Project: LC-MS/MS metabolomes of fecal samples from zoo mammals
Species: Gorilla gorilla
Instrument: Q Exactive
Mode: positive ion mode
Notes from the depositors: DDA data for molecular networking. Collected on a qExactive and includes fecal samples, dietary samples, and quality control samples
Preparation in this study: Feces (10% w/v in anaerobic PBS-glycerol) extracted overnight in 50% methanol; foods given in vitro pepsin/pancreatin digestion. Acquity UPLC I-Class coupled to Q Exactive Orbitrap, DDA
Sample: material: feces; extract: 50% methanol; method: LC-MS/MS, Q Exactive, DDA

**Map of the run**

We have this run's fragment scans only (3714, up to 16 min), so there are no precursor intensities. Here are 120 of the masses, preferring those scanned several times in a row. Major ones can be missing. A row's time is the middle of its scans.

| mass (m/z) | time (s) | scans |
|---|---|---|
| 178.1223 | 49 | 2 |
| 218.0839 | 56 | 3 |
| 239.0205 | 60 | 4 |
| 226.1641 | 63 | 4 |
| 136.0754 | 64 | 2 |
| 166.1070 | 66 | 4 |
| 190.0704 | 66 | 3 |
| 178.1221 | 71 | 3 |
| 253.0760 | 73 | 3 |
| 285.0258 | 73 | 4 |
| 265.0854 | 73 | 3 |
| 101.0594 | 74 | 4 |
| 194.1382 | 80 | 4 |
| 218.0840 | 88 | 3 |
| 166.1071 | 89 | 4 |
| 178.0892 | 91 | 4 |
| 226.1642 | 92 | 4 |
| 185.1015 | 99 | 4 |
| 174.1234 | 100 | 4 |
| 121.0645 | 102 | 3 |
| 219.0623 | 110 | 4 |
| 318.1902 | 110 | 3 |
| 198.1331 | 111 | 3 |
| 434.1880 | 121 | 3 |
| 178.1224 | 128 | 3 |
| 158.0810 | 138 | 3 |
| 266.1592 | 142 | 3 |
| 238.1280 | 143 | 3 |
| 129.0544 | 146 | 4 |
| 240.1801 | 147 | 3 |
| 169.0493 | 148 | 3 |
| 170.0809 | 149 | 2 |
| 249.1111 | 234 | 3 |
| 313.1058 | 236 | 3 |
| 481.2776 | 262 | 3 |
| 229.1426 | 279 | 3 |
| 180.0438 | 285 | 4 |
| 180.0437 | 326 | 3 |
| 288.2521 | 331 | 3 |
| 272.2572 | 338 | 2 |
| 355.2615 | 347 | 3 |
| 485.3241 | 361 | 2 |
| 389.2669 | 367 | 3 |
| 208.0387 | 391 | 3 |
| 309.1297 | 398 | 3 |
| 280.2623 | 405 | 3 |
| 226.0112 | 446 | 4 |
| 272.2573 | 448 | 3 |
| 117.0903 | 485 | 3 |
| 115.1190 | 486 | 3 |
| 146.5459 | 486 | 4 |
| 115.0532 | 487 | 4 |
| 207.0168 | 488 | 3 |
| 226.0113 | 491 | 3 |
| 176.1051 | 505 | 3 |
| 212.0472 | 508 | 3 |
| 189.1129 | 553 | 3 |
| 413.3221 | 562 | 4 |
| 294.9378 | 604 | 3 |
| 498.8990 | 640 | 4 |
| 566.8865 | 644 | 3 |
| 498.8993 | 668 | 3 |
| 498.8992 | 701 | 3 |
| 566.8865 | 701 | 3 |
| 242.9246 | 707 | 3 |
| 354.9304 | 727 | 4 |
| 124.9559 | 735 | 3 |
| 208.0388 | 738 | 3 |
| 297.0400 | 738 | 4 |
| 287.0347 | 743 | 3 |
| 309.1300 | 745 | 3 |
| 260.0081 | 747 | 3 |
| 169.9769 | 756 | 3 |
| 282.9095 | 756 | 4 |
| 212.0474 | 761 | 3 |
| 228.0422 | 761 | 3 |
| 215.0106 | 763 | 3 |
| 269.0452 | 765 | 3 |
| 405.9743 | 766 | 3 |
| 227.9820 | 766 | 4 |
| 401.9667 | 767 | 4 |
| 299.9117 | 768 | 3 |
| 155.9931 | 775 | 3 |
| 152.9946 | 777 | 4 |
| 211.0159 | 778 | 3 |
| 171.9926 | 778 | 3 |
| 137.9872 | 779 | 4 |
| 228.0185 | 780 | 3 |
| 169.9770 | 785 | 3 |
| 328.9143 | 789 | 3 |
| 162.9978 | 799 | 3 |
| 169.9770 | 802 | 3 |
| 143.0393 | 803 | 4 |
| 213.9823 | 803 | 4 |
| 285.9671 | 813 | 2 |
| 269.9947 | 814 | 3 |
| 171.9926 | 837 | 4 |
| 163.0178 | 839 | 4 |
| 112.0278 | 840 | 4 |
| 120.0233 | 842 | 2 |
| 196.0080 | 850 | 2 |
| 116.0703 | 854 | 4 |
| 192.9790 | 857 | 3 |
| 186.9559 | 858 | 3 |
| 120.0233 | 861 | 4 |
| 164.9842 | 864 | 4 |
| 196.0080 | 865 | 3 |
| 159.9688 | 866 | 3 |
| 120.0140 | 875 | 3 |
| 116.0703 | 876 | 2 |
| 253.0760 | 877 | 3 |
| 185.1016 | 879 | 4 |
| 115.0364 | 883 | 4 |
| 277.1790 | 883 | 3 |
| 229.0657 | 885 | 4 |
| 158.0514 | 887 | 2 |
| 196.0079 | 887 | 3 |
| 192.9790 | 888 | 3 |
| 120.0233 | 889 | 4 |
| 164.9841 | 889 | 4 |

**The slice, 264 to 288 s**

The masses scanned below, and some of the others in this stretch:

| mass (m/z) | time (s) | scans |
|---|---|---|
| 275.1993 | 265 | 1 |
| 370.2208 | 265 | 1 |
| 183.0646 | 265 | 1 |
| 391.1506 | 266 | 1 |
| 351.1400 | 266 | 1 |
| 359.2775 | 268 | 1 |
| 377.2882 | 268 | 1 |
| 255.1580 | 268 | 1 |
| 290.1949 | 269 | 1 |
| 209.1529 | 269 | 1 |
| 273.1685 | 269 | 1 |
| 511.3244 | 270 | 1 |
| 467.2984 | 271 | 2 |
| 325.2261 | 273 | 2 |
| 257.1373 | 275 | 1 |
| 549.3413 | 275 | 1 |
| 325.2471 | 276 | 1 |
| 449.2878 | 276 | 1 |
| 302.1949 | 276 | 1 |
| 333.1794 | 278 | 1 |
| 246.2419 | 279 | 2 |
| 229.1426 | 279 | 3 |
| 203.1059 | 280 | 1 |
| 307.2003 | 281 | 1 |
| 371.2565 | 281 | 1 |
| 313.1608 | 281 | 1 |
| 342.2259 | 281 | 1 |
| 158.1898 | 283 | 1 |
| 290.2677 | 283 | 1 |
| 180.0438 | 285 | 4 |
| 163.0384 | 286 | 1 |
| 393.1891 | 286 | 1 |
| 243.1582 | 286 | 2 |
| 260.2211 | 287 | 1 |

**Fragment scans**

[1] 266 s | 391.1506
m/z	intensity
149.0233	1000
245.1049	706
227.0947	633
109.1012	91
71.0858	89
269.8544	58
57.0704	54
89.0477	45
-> Best ion formula, uncertain: C19H28KO6+. Another ion of the same compound would help confirm this.

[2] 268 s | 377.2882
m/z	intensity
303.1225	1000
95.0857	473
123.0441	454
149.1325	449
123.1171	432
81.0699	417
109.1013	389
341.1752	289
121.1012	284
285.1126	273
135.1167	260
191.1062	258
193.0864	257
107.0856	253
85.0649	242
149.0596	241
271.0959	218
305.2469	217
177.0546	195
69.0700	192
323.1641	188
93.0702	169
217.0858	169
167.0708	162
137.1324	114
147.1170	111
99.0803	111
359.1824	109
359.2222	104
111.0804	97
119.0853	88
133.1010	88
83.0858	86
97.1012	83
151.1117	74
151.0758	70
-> Best ion formula, uncertain: C20H41O6+. Another ion of the same compound would help confirm this.
Peaks: 69.0700 C5H9+ | 81.0699 C6H9+ | 83.0858 C6H11+ | 85.0649 C5H9O+ | 93.0702 C7H9+ | 95.0857 C7H11+ | 97.1012 C7H13+ | 99.0803 C6H11O+ | 107.0856 C8H11+ | 109.1013 C8H13+ | 111.0804 C7H11O+ | 119.0853 C9H11+ | 121.1012 C9H13+ | 123.0441 C7H7O2+ | 123.1171 C9H15+ | 133.1010 C10H13+ | 135.1167 C10H15+ | 137.1324 C10H17+ | 147.1170 C11H15+ | 149.0596 C9H9O2+ | 149.1325 C11H17+ | 151.0758 C9H11O2+ | 151.1117 C10H15O+ | 167.0708 C9H11O3+ | 191.1062 C12H15O2+ | 305.2469 C20H33O2+

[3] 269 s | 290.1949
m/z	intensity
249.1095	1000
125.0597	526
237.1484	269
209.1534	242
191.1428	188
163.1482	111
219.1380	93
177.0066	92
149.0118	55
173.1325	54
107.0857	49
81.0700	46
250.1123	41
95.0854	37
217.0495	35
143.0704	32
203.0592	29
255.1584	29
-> Ion C14H28NO5+, likely [M+NH4]+ of C14H24O5; structure open. This scan alone may not settle the call.
Peaks: 81.0700 C6H9+ | 107.0857 C8H11+ | 125.0597 C7H9O2+ | 163.1482 C12H19+ | 173.1325 C13H17+ | 191.1428 C13H19O+ | 209.1534 C13H21O2+ | 219.1380 C14H19O2+ | 237.1484 C14H21O3+ (2 H2O + NH3 lost)

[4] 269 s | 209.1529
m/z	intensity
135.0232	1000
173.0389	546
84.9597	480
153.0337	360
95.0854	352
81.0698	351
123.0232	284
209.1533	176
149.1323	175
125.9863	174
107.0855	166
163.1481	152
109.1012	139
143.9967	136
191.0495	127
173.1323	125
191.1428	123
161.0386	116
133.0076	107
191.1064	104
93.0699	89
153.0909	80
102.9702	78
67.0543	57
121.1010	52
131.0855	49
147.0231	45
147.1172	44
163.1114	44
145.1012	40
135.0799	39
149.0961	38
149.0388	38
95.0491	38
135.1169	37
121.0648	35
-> The ion is C13H21O2+. Much of the strong signal is not assigned to this ion.

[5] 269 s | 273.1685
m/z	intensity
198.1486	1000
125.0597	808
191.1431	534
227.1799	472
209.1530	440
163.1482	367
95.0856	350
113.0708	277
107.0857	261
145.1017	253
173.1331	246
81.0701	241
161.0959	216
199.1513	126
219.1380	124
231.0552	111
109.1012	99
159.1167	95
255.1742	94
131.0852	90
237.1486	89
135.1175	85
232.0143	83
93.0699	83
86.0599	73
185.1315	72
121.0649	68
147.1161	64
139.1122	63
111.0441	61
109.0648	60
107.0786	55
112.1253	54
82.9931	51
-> Elutes with scan 3, and the two masses fit one molecule, C14H24O5, as [M+NH4]+ there and [M+H]+ here. So this ion is probably C14H25O5+.
Peaks: 81.0701 C6H9+ | 93.0699 C7H9+ | 95.0856 C7H11+ | 107.0857 C8H11+ | 109.0648 C7H9O+ | 109.1012 C8H13+ | 111.0441 C6H7O2+ | 121.0649 C8H9O+ | 125.0597 C7H9O2+ | 131.0852 C10H11+ | 135.1175 C10H15+ | 139.1122 C9H15O+ | 145.1017 C11H13+ | 147.1161 C11H15+ | 159.1167 C12H15+ | 161.0959 C11H13O+ | 163.1482 C12H19+ | 173.1331 C13H17+ | 191.1431 C13H19O+ | 209.1530 C13H21O2+ (CH2O2 + H2O lost) | 219.1380 C14H19O2+ (3 H2O lost) | 237.1486 C14H21O3+ (2 H2O lost)

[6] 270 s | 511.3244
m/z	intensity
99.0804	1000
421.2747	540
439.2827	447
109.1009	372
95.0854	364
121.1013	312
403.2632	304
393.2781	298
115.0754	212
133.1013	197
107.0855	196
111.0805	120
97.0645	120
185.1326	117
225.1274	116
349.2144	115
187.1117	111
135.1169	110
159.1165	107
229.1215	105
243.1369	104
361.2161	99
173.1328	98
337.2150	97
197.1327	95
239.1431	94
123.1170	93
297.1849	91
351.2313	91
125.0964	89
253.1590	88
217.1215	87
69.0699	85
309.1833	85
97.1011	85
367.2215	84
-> Ion C28H47O8+, likely [M+H]+ of C28H46O8; structure open.
Peaks: 69.0699 C5H9+ | 95.0854 C7H11+ | 97.0645 C6H9O+ | 97.1011 C7H13+ | 99.0804 C6H11O+ | 107.0855 C8H11+ | 109.1009 C8H13+ | 111.0805 C7H11O+ | 115.0754 C6H11O2+ | 121.1013 C9H13+ | 123.1170 C9H15+ | 125.0964 C8H13O+ | 133.1013 C10H13+ | 135.1169 C10H15+ | 159.1165 C12H15+ | 173.1328 C13H17+ | 185.1326 C14H17+ | 187.1117 C13H15O+ | 197.1327 C15H17+ | 217.1215 C14H17O2+ | 225.1274 C16H17O+ | 229.1215 C15H17O2+ | 239.1431 C17H19O+ | 253.1590 C18H21O+ | 393.2781 C27H37O2+ | 421.2747 C28H37O3+ | 439.2827 C28H39O4+

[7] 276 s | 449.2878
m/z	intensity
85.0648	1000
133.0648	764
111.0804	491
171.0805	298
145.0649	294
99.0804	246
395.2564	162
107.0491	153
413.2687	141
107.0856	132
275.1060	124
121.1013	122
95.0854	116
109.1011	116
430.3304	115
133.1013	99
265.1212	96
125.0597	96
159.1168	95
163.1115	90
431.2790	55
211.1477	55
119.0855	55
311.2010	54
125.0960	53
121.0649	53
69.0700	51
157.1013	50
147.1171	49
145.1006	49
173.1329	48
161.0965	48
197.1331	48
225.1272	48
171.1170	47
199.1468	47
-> Best ion formula, uncertain: C26H41O6+.
Peaks: 69.0700 C5H9+ | 85.0648 C5H9O+ | 95.0854 C7H11+ | 99.0804 C6H11O+ | 107.0491 C7H7O+ | 107.0856 C8H11+ | 109.1011 C8H13+ | 111.0804 C7H11O+ | 119.0855 C9H11+ | 121.0649 C8H9O+ | 121.1013 C9H13+ | 125.0597 C7H9O2+ | 125.0960 C8H13O+ | 133.0648 C9H9O+ | 133.1013 C10H13+ | 145.0649 C10H9O+ | 145.1006 C11H13+ | 147.1171 C11H15+ | 157.1013 C12H13+ | 159.1168 C12H15+ | 161.0965 C11H13O+ | 163.1115 C11H15O+ | 171.0805 C12H11O+ | 171.1170 C13H15+ | 173.1329 C13H17+ | 197.1331 C15H17+ | 211.1477 C16H19+ | 225.1272 C16H17O+ | 413.2687 C26H37O4+ (2 H2O lost) | 431.2790 C26H39O5+ (H2O lost)

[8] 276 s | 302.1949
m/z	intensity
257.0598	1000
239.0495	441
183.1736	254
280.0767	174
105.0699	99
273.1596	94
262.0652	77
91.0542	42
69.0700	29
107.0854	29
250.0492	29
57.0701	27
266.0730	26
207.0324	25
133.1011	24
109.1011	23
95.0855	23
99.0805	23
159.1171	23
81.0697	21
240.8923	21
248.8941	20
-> The ion is C15H28NO5+. This scan alone may not settle the call. Much of the strong signal is not assigned to this ion.

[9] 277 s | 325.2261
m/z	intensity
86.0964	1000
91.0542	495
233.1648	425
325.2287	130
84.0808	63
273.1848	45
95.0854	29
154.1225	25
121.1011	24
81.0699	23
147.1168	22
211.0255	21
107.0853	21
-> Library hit: Denatonium; C21H29N2O; [M]+; N(C(=O)C[N+](CC)(CC)Cc1ccccc1)c1c(C)cccc1C. Compound class: Carboxylic acids and derivatives.
Peaks: 84.0808 C5H10N+ | 86.0964 C5H12N+ | 91.0542 C7H7+ benzyl/tropylium | 233.1648 C14H21N2O+ (C7H8 lost) | 325.2287 precursor

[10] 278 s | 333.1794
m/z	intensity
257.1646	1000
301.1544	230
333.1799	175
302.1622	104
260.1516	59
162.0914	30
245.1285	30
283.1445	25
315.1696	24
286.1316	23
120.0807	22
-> Ion C18H25N2O4+, likely [M+H]+ of C18H24N2O4; structure open.
Peaks: 257.1646 C16H21N2O+ (C2H4O3 lost) | 301.1544 C17H21N2O3+ (CH4O lost) | 302.1622 C17H22N2O3+• | 333.1799 precursor

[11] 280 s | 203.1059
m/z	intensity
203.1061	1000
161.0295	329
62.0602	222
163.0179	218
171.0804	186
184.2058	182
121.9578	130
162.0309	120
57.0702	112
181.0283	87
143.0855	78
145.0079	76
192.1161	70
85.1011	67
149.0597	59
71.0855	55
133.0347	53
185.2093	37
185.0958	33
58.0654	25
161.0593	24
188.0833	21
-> Best ion formula, uncertain: C13H15O2+. Possibly formed in the source.

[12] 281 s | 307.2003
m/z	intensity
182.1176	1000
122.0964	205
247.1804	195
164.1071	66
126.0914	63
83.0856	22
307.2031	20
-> Best ion formula, uncertain: C17H27N2O3+.
Peaks: 122.0964 C8H12N+ | 126.0914 C7H12NO+ | 164.1071 C10H14NO+ | 182.1176 C10H16NO2+ | 247.1804 C15H23N2O+ (C2H4O2 lost) | 307.2031 precursor

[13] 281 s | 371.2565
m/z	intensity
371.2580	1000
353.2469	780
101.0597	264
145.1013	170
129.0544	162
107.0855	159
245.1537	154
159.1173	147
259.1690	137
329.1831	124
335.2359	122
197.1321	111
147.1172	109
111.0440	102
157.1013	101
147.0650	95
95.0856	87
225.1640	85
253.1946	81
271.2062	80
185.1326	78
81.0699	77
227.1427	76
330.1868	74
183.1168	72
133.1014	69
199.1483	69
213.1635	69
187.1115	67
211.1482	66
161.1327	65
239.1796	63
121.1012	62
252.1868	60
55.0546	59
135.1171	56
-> Level 3: related to the [M+H-2H2O]+ ion of cholic acid, CC(CCC(=O)O)C1CCC2C3C(O)CC4CC(O)CCC4(C)C3CC(O)C12C, with -H2 (-2.0157 Da). That gives C24H35O3+. The link is tentative.
Peaks: 81.0699 C6H9+ | 95.0856 C7H11+ | 101.0597 C5H9O2+ | 107.0855 C8H11+ | 121.1012 C9H13+ | 133.1014 C10H13+ | 135.1171 C10H15+ | 145.1013 C11H13+ | 147.1172 C11H15+ | 157.1013 C12H13+ | 159.1173 C12H15+ | 161.1327 C12H17+ | 183.1168 C14H15+ | 185.1326 C14H17+ | 197.1321 C15H17+ | 199.1483 C15H19+ | 211.1482 C16H19+ | 213.1635 C16H21+ | 225.1640 C17H21+ | 227.1427 C16H19O+ | 239.1796 C18H23+ | 245.1537 C16H21O2+ | 253.1946 C19H25+ | 259.1690 C17H23O2+ | 335.2359 C24H31O+ (2 H2O lost) | 353.2469 C24H33O2+ (H2O lost) | 371.2580 precursor

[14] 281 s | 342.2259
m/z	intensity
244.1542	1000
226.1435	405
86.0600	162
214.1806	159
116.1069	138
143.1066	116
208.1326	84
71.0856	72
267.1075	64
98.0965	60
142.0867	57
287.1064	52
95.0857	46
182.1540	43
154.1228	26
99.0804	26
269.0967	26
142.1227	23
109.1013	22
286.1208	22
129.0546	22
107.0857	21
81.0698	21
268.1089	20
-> Best ion formula, uncertain: C18H32NO5+.
Peaks: 71.0856 C5H11+ | 86.0600 C4H8NO+ | 95.0857 C7H11+ | 98.0965 C6H12N+ | 116.1069 C6H14NO+ | 142.0867 C7H12NO2+ | 143.1066 C8H15O2+ | 182.1540 C11H20NO+ | 208.1326 C12H18NO2+ | 214.1806 C12H24NO2+ | 226.1435 C12H20NO3+ | 244.1542 C12H22NO4+ (C6H10O lost)

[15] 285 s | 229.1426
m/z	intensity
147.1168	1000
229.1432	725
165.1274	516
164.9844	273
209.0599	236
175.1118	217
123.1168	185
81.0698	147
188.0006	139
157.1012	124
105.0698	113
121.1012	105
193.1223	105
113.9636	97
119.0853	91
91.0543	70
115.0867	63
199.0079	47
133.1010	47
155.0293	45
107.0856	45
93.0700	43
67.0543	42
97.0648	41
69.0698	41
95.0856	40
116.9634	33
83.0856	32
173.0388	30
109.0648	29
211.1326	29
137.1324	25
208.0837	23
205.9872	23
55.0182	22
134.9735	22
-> Tentative: FA 12:2;O2 (C12H20O4, [M+H]+). Belongs to fatty acid.
Peaks: 55.0182 C3H3O+ | 67.0543 C5H7+ | 69.0698 C5H9+ | 81.0698 C6H9+ | 83.0856 C6H11+ | 91.0543 C7H7+ | 93.0700 C7H9+ | 95.0856 C7H11+ | 97.0648 C6H9O+ | 105.0698 C8H9+ | 107.0856 C8H11+ | 109.0648 C7H9O+ | 119.0853 C9H11+ | 121.1012 C9H13+ | 123.1168 C9H15+ | 133.1010 C10H13+ | 137.1324 C10H17+ (C2H4O4 lost) | 147.1168 C11H15+ | 157.1012 C12H13+ | 165.1274 C11H17O+ (CH2O2 + H2O lost) | 175.1118 C12H15O+ (3 H2O lost) | 193.1223 C12H17O2+ (2 H2O lost) | 229.1432 precursor

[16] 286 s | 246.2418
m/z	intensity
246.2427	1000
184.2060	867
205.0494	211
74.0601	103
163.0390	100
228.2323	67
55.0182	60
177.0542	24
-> Ion C14H32NO2+, likely [M+H]+ of C14H31NO2; structure open.
Peaks: 55.0182 C3H3O+ | 74.0601 C3H8NO+ | 184.2060 C12H26N+ (C2H6O2 lost) | 228.2323 C14H30NO+ (H2O lost) | 246.2427 precursor

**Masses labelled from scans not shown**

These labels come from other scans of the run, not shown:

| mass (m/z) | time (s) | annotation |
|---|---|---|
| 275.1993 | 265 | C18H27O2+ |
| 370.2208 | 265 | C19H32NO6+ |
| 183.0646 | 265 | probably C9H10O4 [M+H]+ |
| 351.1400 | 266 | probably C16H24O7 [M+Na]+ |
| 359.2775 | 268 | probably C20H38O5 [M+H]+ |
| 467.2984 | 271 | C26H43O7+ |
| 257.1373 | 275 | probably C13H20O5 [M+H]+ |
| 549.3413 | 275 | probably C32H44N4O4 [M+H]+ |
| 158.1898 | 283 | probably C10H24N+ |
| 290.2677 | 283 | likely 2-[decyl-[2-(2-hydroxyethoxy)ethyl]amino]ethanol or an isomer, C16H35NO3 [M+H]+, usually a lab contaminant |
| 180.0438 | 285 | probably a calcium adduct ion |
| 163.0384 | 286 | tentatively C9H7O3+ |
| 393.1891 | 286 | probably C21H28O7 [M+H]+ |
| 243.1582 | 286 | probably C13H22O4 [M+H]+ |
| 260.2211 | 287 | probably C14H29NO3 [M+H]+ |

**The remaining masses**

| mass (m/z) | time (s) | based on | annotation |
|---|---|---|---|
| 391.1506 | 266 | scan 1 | tentatively C19H28KO6+ |
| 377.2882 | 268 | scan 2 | tentatively C20H41O6+ |
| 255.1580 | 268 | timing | probably [M+H-H2O]+ of the molecule that gives 290.1949 (C14H24O5) |
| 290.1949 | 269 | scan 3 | probably C14H24O5 [M+NH4]+ |
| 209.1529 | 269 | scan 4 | probably C13H21O2+ (the spectrum may be mixed) |
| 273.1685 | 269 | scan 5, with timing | probably [M+H]+ of the molecule that gives 290.1949 (C14H24O5) |
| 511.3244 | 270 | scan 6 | probably C28H46O8 [M+H]+ |
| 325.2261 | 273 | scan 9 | putatively Denatonium, C21H29N2O [M]+, usually a lab contaminant |
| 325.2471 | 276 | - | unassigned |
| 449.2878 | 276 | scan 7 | tentatively C26H41O6+ |
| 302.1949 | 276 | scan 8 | probably C15H28NO5+ (the spectrum may be mixed) |
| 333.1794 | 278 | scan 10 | probably C18H24N2O4 [M+H]+ |
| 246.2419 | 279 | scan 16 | probably C14H31NO2 [M+H]+ |
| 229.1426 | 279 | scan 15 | tentatively FA 12:2;O2 or an isomer, C12H20O4 [M+H]+ |
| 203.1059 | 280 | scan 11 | tentatively C13H15O2+ |
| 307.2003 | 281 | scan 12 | tentatively C17H27N2O3+ |
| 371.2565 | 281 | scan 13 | C24H35O3+ |
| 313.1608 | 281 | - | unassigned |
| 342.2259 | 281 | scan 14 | tentatively C18H32NO5+ |

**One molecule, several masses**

- At 269 s, 3 masses probably come from one molecule, C14H24O5: 290.1949 [M+NH4]+, 273.1685 [M+H]+ and 255.1580 [M+H-H2O]+.